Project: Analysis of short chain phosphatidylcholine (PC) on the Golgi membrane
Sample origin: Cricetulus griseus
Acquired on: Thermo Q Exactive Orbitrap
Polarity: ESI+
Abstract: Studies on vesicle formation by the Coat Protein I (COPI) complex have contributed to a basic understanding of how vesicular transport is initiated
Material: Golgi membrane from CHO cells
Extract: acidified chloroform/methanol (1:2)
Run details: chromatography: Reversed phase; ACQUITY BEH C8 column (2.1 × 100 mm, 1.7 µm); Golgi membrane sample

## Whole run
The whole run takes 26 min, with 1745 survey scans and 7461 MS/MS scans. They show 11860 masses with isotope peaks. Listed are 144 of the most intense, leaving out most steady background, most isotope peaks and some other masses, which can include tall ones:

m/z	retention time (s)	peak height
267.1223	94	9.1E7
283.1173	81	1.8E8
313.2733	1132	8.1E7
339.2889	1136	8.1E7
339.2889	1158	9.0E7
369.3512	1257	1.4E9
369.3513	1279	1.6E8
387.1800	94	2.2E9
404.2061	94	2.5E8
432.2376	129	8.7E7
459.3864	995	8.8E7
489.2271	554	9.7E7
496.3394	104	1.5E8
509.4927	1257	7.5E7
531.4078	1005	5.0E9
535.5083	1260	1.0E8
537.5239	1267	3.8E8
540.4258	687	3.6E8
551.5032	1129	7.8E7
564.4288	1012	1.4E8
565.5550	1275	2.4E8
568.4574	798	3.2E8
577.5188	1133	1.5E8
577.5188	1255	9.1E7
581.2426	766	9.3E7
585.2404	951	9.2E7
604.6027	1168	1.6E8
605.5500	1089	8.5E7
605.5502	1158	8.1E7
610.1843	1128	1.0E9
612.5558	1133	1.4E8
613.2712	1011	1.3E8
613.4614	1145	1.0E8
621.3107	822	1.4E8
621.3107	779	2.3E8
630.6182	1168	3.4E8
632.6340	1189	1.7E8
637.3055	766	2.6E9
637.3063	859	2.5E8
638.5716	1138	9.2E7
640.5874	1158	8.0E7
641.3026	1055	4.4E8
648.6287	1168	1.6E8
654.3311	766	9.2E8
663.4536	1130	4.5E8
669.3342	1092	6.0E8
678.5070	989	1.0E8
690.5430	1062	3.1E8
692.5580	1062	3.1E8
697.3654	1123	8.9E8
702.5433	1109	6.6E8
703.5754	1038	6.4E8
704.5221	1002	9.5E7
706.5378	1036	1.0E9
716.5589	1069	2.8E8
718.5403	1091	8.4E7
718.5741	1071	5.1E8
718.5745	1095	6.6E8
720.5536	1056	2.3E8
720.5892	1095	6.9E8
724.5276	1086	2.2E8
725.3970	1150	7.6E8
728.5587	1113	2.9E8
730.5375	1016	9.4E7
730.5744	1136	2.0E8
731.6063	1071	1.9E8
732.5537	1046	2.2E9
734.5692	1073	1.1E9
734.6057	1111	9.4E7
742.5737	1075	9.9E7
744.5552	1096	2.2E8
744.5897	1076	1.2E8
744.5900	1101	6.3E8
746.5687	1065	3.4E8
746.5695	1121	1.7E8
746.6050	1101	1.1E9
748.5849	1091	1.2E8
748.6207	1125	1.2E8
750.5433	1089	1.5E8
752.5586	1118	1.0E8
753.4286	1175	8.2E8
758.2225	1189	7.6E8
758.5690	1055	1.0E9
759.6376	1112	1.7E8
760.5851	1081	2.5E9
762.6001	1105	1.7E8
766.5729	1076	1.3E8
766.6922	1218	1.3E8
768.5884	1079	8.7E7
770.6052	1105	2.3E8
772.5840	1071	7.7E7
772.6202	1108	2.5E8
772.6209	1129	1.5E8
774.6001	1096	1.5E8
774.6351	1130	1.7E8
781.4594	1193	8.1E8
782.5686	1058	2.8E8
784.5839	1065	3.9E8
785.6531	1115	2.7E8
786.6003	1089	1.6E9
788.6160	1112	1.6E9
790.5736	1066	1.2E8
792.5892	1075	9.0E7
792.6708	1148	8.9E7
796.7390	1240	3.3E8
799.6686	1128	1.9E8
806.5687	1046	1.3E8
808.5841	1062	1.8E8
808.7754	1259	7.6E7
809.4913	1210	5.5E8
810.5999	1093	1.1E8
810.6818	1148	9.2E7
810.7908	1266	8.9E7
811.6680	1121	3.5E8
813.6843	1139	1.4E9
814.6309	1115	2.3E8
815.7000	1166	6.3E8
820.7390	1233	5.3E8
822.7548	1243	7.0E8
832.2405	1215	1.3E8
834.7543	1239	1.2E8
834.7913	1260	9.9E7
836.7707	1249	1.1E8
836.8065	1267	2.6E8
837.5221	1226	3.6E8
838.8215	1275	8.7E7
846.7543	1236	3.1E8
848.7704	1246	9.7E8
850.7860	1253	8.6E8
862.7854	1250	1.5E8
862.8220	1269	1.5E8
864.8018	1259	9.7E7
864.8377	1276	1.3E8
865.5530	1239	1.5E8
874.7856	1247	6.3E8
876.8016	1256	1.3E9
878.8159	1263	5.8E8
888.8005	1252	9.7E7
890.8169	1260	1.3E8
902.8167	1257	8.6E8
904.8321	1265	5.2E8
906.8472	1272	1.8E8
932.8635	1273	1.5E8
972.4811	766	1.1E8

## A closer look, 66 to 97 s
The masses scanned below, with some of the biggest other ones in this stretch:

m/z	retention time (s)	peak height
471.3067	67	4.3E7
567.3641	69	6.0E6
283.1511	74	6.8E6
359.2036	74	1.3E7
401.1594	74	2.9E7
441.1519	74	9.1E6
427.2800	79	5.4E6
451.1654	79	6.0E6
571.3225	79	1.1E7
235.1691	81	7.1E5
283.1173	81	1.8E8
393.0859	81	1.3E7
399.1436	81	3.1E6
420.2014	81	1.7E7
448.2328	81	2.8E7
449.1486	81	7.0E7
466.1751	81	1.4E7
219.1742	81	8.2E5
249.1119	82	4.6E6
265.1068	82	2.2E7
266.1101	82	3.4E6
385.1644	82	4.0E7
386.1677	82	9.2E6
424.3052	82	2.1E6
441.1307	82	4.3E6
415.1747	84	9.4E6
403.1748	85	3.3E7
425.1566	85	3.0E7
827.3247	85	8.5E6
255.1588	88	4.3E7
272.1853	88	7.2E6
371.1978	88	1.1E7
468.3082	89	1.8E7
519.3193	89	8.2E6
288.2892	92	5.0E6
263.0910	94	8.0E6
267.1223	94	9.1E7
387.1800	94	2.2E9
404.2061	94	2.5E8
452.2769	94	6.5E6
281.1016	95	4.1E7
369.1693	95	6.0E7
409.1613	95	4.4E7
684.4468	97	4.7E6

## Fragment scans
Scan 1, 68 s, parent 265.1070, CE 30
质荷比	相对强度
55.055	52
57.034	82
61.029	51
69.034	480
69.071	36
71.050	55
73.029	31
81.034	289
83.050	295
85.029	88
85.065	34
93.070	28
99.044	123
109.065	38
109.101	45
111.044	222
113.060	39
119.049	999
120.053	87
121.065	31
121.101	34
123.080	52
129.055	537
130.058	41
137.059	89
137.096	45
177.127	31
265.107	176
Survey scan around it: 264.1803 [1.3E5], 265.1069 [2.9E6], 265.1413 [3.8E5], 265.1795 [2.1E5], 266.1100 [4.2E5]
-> Composition C14H17O5+; not identified further. Class: Benzene and substituted derivatives.
Fragment ions: 265.107 C14H17O5+ (precursor); 137.096 C9H13O+; 137.059 C8H9O2+; 129.055 C6H9O3+; 123.080 C8H11O+; 119.049 C8H7O+; 111.044 C6H7O2+; 109.101 C8H13+; 99.044 C5H7O2+; 85.029 C4H5O2+; 83.050 C5H7O+; 81.034 C5H5O+; 71.050 C4H7O+; 69.034 C4H5O+; 61.029 C2H5O2+; 57.034 C3H5O+; 55.055 C4H7+

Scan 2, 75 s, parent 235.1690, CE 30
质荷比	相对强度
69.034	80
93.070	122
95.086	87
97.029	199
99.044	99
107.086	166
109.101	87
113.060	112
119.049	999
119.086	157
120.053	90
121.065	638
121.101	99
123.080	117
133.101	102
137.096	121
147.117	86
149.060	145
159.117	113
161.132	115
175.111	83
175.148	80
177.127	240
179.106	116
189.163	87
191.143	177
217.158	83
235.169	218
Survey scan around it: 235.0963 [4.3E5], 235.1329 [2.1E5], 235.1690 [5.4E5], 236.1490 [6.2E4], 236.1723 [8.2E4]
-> Likely formula C15H22O2 ([M+H]+, ion C15H23O2+).
Fragment ions: 235.169 C15H23O2+ (precursor); 217.158 C15H21O+; 191.143 C13H19O+; 189.163 C14H21+; 179.106 C11H15O2+; 177.127 C12H17O+; 175.148 C13H19+; 175.111 C12H15O+; 161.132 C12H17+; 159.117 C12H15+; 149.060 C9H9O2+; 147.117 C11H15+; 137.096 C9H13O+; 133.101 C10H13+; 123.080 C8H11O+; 121.101 C9H13+; 121.065 C8H9O+; 119.086 C9H11+; 119.049 C8H7O+; 113.060 C6H9O2+; 109.101 C8H13+; 107.086 C8H11+; 99.044 C5H7O2+; 97.029 C5H5O2+; 95.086 C7H11+; 93.070 C7H9+; 69.034 C4H5O+

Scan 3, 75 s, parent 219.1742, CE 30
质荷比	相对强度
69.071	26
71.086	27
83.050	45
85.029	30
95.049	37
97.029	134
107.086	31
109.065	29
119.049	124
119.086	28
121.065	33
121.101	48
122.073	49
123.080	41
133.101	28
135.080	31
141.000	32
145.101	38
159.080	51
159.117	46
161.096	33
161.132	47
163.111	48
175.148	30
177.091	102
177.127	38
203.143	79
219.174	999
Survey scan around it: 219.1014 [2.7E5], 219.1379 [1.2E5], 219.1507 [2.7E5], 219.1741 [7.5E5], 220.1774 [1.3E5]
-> Composition C15H23O+; not identified further.
Fragment ions: 219.174 C15H23O+ (precursor); 203.143 C14H19O+; 177.127 C12H17O+; 175.148 C13H19+; 163.111 C11H15O+; 161.132 C12H17+; 161.096 C11H13O+; 159.117 C12H15+; 145.101 C11H13+; 135.080 C9H11O+; 133.101 C10H13+; 123.080 C8H11O+; 122.073 C8H10O+•; 121.101 C9H13+; 121.065 C8H9O+; 119.086 C9H11+; 119.049 C8H7O+; 109.065 C7H9O+; 107.086 C8H11+; 95.049 C6H7O+; 83.050 C5H7O+; 71.086 C5H11+; 69.071 C5H9+

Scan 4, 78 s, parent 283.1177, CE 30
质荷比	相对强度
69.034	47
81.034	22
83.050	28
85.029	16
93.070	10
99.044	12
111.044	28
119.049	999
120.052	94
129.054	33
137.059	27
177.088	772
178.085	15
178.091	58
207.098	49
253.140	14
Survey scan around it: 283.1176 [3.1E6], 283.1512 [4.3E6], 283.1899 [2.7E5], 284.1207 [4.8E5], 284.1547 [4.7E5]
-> Tentative composition C14H19O6+. The spectrum may be mixed.
Fragment ions: 119.049 C8H7O+; 69.034 C4H5O+
Possible structures for C14H18O6 [M+H]+ (probability): COC(Cc1cccc(OC(C)(C)C(=O)O)c1)C(=O)O (7%); COC1OC(COC(=O)c2ccc(C)cc2)C(O)C1O (4%); other (89%)

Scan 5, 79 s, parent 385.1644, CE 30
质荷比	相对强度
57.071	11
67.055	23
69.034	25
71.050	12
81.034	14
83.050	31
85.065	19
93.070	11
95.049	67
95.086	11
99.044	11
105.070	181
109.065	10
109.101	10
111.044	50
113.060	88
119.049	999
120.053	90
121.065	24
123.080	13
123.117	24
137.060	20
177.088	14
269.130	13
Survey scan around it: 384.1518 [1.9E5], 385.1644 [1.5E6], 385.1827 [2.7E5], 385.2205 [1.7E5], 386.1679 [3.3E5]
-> Composition C22H25O6+; not identified further.
Fragment ions: 119.049 C8H7O+; 113.060 C6H9O2+; 111.044 C6H7O2+; 105.070 C8H9+; 95.049 C6H7O+

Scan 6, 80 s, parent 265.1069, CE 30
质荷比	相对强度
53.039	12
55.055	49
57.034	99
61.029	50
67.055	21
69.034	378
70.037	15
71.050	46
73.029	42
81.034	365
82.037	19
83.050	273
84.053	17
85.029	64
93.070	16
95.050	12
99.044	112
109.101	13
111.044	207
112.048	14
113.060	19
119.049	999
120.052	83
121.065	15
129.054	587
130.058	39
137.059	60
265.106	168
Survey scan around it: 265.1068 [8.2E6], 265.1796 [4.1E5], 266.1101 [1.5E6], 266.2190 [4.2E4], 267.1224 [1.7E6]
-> Composition C14H17O5+; not identified further.
Fragment ions: 265.106 C14H17O5+ (precursor); 137.059 C8H9O2+; 129.054 C6H9O3+; 119.049 C8H7O+; 111.044 C6H7O2+; 99.044 C5H7O2+; 85.029 C4H5O2+; 83.050 C5H7O+; 81.034 C5H5O+; 73.029 C3H5O2+; 71.050 C4H7O+; 69.034 C4H5O+; 61.029 C2H5O2+; 57.034 C3H5O+; 55.055 C4H7+

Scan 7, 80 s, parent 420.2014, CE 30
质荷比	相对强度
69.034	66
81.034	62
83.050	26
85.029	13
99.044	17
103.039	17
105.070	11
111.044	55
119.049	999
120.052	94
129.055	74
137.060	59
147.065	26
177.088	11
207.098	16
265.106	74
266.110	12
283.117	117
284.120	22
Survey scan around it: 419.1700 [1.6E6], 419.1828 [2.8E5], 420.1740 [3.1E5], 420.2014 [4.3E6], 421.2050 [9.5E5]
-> Likely formula C22H26O7 ([M+NH4]+, ion C22H30NO7+). Class: Benzene and substituted derivatives.
Fragment ions: 137.060 C8H9O2+; 129.055 C6H9O3+; 119.049 C8H7O+; 111.044 C6H7O2+; 81.034 C5H5O+; 69.034 C4H5O+

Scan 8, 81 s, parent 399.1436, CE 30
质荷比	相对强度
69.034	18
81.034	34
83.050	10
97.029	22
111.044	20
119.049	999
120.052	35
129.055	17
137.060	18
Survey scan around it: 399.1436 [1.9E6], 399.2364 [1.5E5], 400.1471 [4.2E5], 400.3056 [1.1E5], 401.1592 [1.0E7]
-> Tentative composition C22H23O7+.
Fragment ions: 119.049 C8H7O+
Possible structures for C22H22O7 [M+H]+ (probability): COC1COC2C(OC(=O)c3ccc(OC(=O)c4ccc(C)cc4)cc3)COC12 (10%); other (90%)

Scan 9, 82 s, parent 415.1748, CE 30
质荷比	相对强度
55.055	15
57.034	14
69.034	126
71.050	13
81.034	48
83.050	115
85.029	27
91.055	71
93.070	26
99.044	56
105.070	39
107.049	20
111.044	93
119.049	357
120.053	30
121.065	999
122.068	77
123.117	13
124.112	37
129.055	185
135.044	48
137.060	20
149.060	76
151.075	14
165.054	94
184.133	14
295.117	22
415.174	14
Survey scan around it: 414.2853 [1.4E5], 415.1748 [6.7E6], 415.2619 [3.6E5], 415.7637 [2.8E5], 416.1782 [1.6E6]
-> Candidate ion formulas, none certain: C23H27O7+ 0.89. If C23H27O7+: fragments: 165.054 C9H9O3+, 149.060 C9H9O2+, 135.044 C8H7O2+, 129.055 C6H9O3+, 121.065 C8H9O+, 119.049 C8H7O+, 111.044 C6H7O2+, 99.044 C5H7O2+, 91.055 C7H7+, 83.050 C5H7O+, 81.034 C5H5O+, 69.034 C4H5O+. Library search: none.

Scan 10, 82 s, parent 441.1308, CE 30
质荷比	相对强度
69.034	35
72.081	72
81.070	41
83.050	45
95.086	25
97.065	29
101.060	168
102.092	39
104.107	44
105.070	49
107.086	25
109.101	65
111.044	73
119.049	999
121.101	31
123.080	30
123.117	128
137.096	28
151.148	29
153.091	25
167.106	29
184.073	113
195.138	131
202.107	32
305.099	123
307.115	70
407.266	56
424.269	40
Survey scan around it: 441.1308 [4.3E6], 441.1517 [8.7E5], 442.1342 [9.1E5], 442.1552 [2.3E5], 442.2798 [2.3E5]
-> Elutes with scan 7, and the two masses fit one molecule, C22H26O7, as [M+NH4]+ there and [M+K]+ here. That would make the ion C22H26KO7+.
Fragment ions: 195.138 C12H19O2+; 119.049 C8H7O+; 111.044 C6H7O2+; 109.101 C8H13+; 105.070 C8H9+; 101.060 C5H9O2+; 83.050 C5H7O+; 81.070 C6H9+

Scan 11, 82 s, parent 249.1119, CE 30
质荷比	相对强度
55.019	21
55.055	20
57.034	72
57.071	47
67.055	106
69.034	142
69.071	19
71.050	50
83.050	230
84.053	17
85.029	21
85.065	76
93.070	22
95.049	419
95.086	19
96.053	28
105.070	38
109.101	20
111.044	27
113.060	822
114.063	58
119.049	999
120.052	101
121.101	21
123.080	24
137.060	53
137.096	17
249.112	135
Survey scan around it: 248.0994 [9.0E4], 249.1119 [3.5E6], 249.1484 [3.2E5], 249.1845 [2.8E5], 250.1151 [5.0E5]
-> Composition C14H17O4+; not identified further.
Fragment ions: 249.112 C14H17O4+ (precursor); 137.060 C8H9O2+; 119.049 C8H7O+; 113.060 C6H9O2+; 95.049 C6H7O+; 85.065 C5H9O+; 83.050 C5H7O+; 71.050 C4H7O+; 69.034 C4H5O+; 67.055 C5H7+; 57.071 C4H9+; 57.034 C3H5O+
Possible structures for C14H16O4 [M+H]+ (probability): Cc1ccc(C2OCC3OC=CC(O)C3O2)cc1 (10%); other (90%)

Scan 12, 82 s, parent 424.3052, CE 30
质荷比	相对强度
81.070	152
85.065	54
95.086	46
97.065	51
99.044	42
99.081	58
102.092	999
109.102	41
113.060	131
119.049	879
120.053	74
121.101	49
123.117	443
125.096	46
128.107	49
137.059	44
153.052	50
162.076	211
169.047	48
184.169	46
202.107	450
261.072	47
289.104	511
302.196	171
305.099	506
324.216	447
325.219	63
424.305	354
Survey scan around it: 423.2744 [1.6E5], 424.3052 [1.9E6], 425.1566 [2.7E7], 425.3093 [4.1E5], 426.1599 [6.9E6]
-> Tentative composition C24H42NO5+.
Fragment ions: 424.305 C24H42NO5+ (precursor); 302.196 C15H28NO5+; 202.107 C9H16NO4+; 184.169 C11H22NO+; 162.076 C6H12NO4+; 137.059 C8H9O2+; 128.107 C7H14NO+; 125.096 C8H13O+; 121.101 C9H13+; 119.049 C8H7O+; 113.060 C6H9O2+; 109.102 C8H13+; 102.092 C5H12NO+; 99.081 C6H11O+; 99.044 C5H7O2+; 97.065 C6H9O+; 95.086 C7H11+; 85.065 C5H9O+; 81.070 C6H9+

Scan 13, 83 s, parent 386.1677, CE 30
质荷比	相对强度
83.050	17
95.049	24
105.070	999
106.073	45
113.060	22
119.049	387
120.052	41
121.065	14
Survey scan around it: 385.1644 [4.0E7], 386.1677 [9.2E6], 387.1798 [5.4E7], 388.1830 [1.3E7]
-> Likely formula C22H24O6 ([M+H]+, ion C22H25O6+). The selected precursor is its M+1 isotope peak.

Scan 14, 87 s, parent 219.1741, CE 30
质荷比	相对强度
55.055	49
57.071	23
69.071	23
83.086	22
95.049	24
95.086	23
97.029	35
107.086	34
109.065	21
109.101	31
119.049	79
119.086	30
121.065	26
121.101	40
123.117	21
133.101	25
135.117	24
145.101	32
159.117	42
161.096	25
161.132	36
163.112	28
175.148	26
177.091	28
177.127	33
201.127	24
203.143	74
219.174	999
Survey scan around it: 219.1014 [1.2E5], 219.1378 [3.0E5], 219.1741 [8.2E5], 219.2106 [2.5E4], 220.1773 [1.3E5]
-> Composition C15H23O+; not identified further.
Fragment ions: 219.174 C15H23O+ (precursor); 203.143 C14H19O+; 177.127 C12H17O+; 175.148 C13H19+; 163.112 C11H15O+; 161.132 C12H17+; 161.096 C11H13O+; 159.117 C12H15+; 145.101 C11H13+; 135.117 C10H15+; 133.101 C10H13+; 121.101 C9H13+; 121.065 C8H9O+; 119.086 C9H11+; 119.049 C8H7O+; 109.101 C8H13+; 109.065 C7H9O+; 107.086 C8H11+; 95.086 C7H11+; 95.049 C6H7O+; 83.086 C6H11+; 69.071 C5H9+; 57.071 C4H9+; 55.055 C4H7+
Possible structures for C15H24O2 [M+H-H2O]+ (probability): 2,6-di-tert-butyl-4-methoxyphenol, COc1cc(C(C)(C)C)c(O)c(C(C)(C)C)c1 (17%); 3,5-Di-tert-butyl-4-hydroxybenzyl alcohol, CC(C)(C)c1cc(CO)cc(C(C)(C)C)c1O (5%); other (78%)

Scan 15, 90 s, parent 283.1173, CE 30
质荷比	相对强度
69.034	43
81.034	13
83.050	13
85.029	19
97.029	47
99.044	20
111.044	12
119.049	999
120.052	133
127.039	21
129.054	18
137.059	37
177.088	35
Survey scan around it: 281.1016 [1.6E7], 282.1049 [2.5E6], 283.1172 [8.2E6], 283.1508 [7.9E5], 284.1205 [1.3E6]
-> Composition C14H19O6+; not identified further. This ion alone may not settle the call.
Fragment ions: 119.049 C8H7O+; 97.029 C5H5O2+; 69.034 C4H5O+

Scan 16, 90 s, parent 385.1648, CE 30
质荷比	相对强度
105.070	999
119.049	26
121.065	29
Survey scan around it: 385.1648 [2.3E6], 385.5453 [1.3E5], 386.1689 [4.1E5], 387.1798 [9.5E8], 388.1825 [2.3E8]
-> Tentative composition C22H25O6+. This ion alone may not settle the call.
Fragment ions: 105.070 C8H9+

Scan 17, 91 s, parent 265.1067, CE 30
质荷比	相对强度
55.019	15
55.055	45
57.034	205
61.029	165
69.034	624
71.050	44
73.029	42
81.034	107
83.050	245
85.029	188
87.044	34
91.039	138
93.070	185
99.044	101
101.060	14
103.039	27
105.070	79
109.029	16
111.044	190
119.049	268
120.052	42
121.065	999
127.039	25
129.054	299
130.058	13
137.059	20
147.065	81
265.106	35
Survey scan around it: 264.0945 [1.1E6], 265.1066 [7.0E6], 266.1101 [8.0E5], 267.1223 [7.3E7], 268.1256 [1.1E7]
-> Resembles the [M+H-H2O]+ spectrum of 4,6-O-Benzylidene-D-glucopyranose (OC1OC2COC(c3ccccc3)OC2C(O)C1O, m/z 251.0914); the precursor differs by +CH2. Ion formula C14H17O5+. Probably one more CH2 (methylated form or homolog); the site is not known. The scaffold is a hypothesis.
Fragment ions: 265.106 C14H17O5+ (precursor); 129.054 C6H9O3+; 127.039 C6H7O3+; 121.065 C8H9O+; 119.049 C8H7O+; 111.044 C6H7O2+; 109.029 C6H5O2+; 99.044 C5H7O2+; 93.070 C7H9+; 85.029 C4H5O2+; 83.050 C5H7O+; 81.034 C5H5O+; 71.050 C4H7O+; 69.034 C4H5O+; 57.034 C3H5O+

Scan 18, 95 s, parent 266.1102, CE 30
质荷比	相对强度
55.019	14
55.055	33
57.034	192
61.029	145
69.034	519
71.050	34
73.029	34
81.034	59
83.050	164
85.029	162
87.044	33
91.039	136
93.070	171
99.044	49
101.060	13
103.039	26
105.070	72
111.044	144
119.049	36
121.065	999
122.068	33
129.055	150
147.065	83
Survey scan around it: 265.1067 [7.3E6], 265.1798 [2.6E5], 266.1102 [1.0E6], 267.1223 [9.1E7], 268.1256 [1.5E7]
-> Composition C14H17O5+; not identified further. The selected precursor is its M+1 isotope peak.

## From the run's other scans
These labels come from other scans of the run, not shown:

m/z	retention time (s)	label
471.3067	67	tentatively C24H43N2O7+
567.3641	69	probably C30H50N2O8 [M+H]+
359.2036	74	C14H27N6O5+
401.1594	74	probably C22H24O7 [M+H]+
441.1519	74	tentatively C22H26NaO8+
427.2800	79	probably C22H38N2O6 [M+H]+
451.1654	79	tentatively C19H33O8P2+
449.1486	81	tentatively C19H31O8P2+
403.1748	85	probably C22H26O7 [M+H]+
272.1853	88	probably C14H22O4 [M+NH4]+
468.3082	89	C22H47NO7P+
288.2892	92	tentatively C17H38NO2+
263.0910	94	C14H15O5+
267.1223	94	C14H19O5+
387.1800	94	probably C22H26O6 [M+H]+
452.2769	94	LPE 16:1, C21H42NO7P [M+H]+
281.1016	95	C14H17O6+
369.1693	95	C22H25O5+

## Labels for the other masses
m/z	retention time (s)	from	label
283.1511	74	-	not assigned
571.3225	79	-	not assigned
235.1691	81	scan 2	probably C15H22O2 [M+H]+
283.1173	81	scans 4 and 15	tentatively C14H19O6+ (the spectrum may be mixed)
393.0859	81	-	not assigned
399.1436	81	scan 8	tentatively C22H23O7+
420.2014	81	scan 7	probably C22H26O7 [M+NH4]+
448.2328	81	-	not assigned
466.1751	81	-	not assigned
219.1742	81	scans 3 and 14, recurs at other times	C15H23O+ (perhaps background, or a peak's tail)
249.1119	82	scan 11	C14H17O4+
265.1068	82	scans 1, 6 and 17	C14H17O5+
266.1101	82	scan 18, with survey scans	probably an isotope peak of 265.1068
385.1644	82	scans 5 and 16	C22H25O6+
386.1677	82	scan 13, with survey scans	probably an isotope peak of 385.1644
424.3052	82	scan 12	tentatively C24H42NO5+
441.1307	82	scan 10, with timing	probably [M+K]+ of the molecule that gives 420.2014 (C22H26O7)
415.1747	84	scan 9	not assigned
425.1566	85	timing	probably [M+Na]+ of the molecule that gives 403.1748 (C22H26O7)
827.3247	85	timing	probably [2M+Na]+ of the molecule that gives 403.1748 (C22H26O7)
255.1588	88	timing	probably [M+H]+ of the molecule that gives 272.1853 (C14H22O4)
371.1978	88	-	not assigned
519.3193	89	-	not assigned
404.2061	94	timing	probably [M+NH4]+ of the molecule that gives 387.1800 (C22H26O6)
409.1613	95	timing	probably [M+Na]+ of the molecule that gives 387.1800 (C22H26O6)
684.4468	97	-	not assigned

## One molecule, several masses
- At 81 s, 2 masses probably come from one molecule, C22H26O7: 420.2014 [M+NH4]+ and 441.1307 [M+K]+.
- At 85 s, 3 masses probably come from one molecule, C22H26O7: 403.1748 [M+H]+, 425.1566 [M+Na]+ and 827.3247 [2M+Na]+.
- At 88 s, 2 masses probably come from one molecule, C14H22O4: 272.1853 [M+NH4]+ and 255.1588 [M+H]+.
- At 94 s, 3 masses probably come from one molecule, C22H26O6: 387.1800 [M+H]+, 409.1613 [M+Na]+ and 404.2061 [M+NH4]+.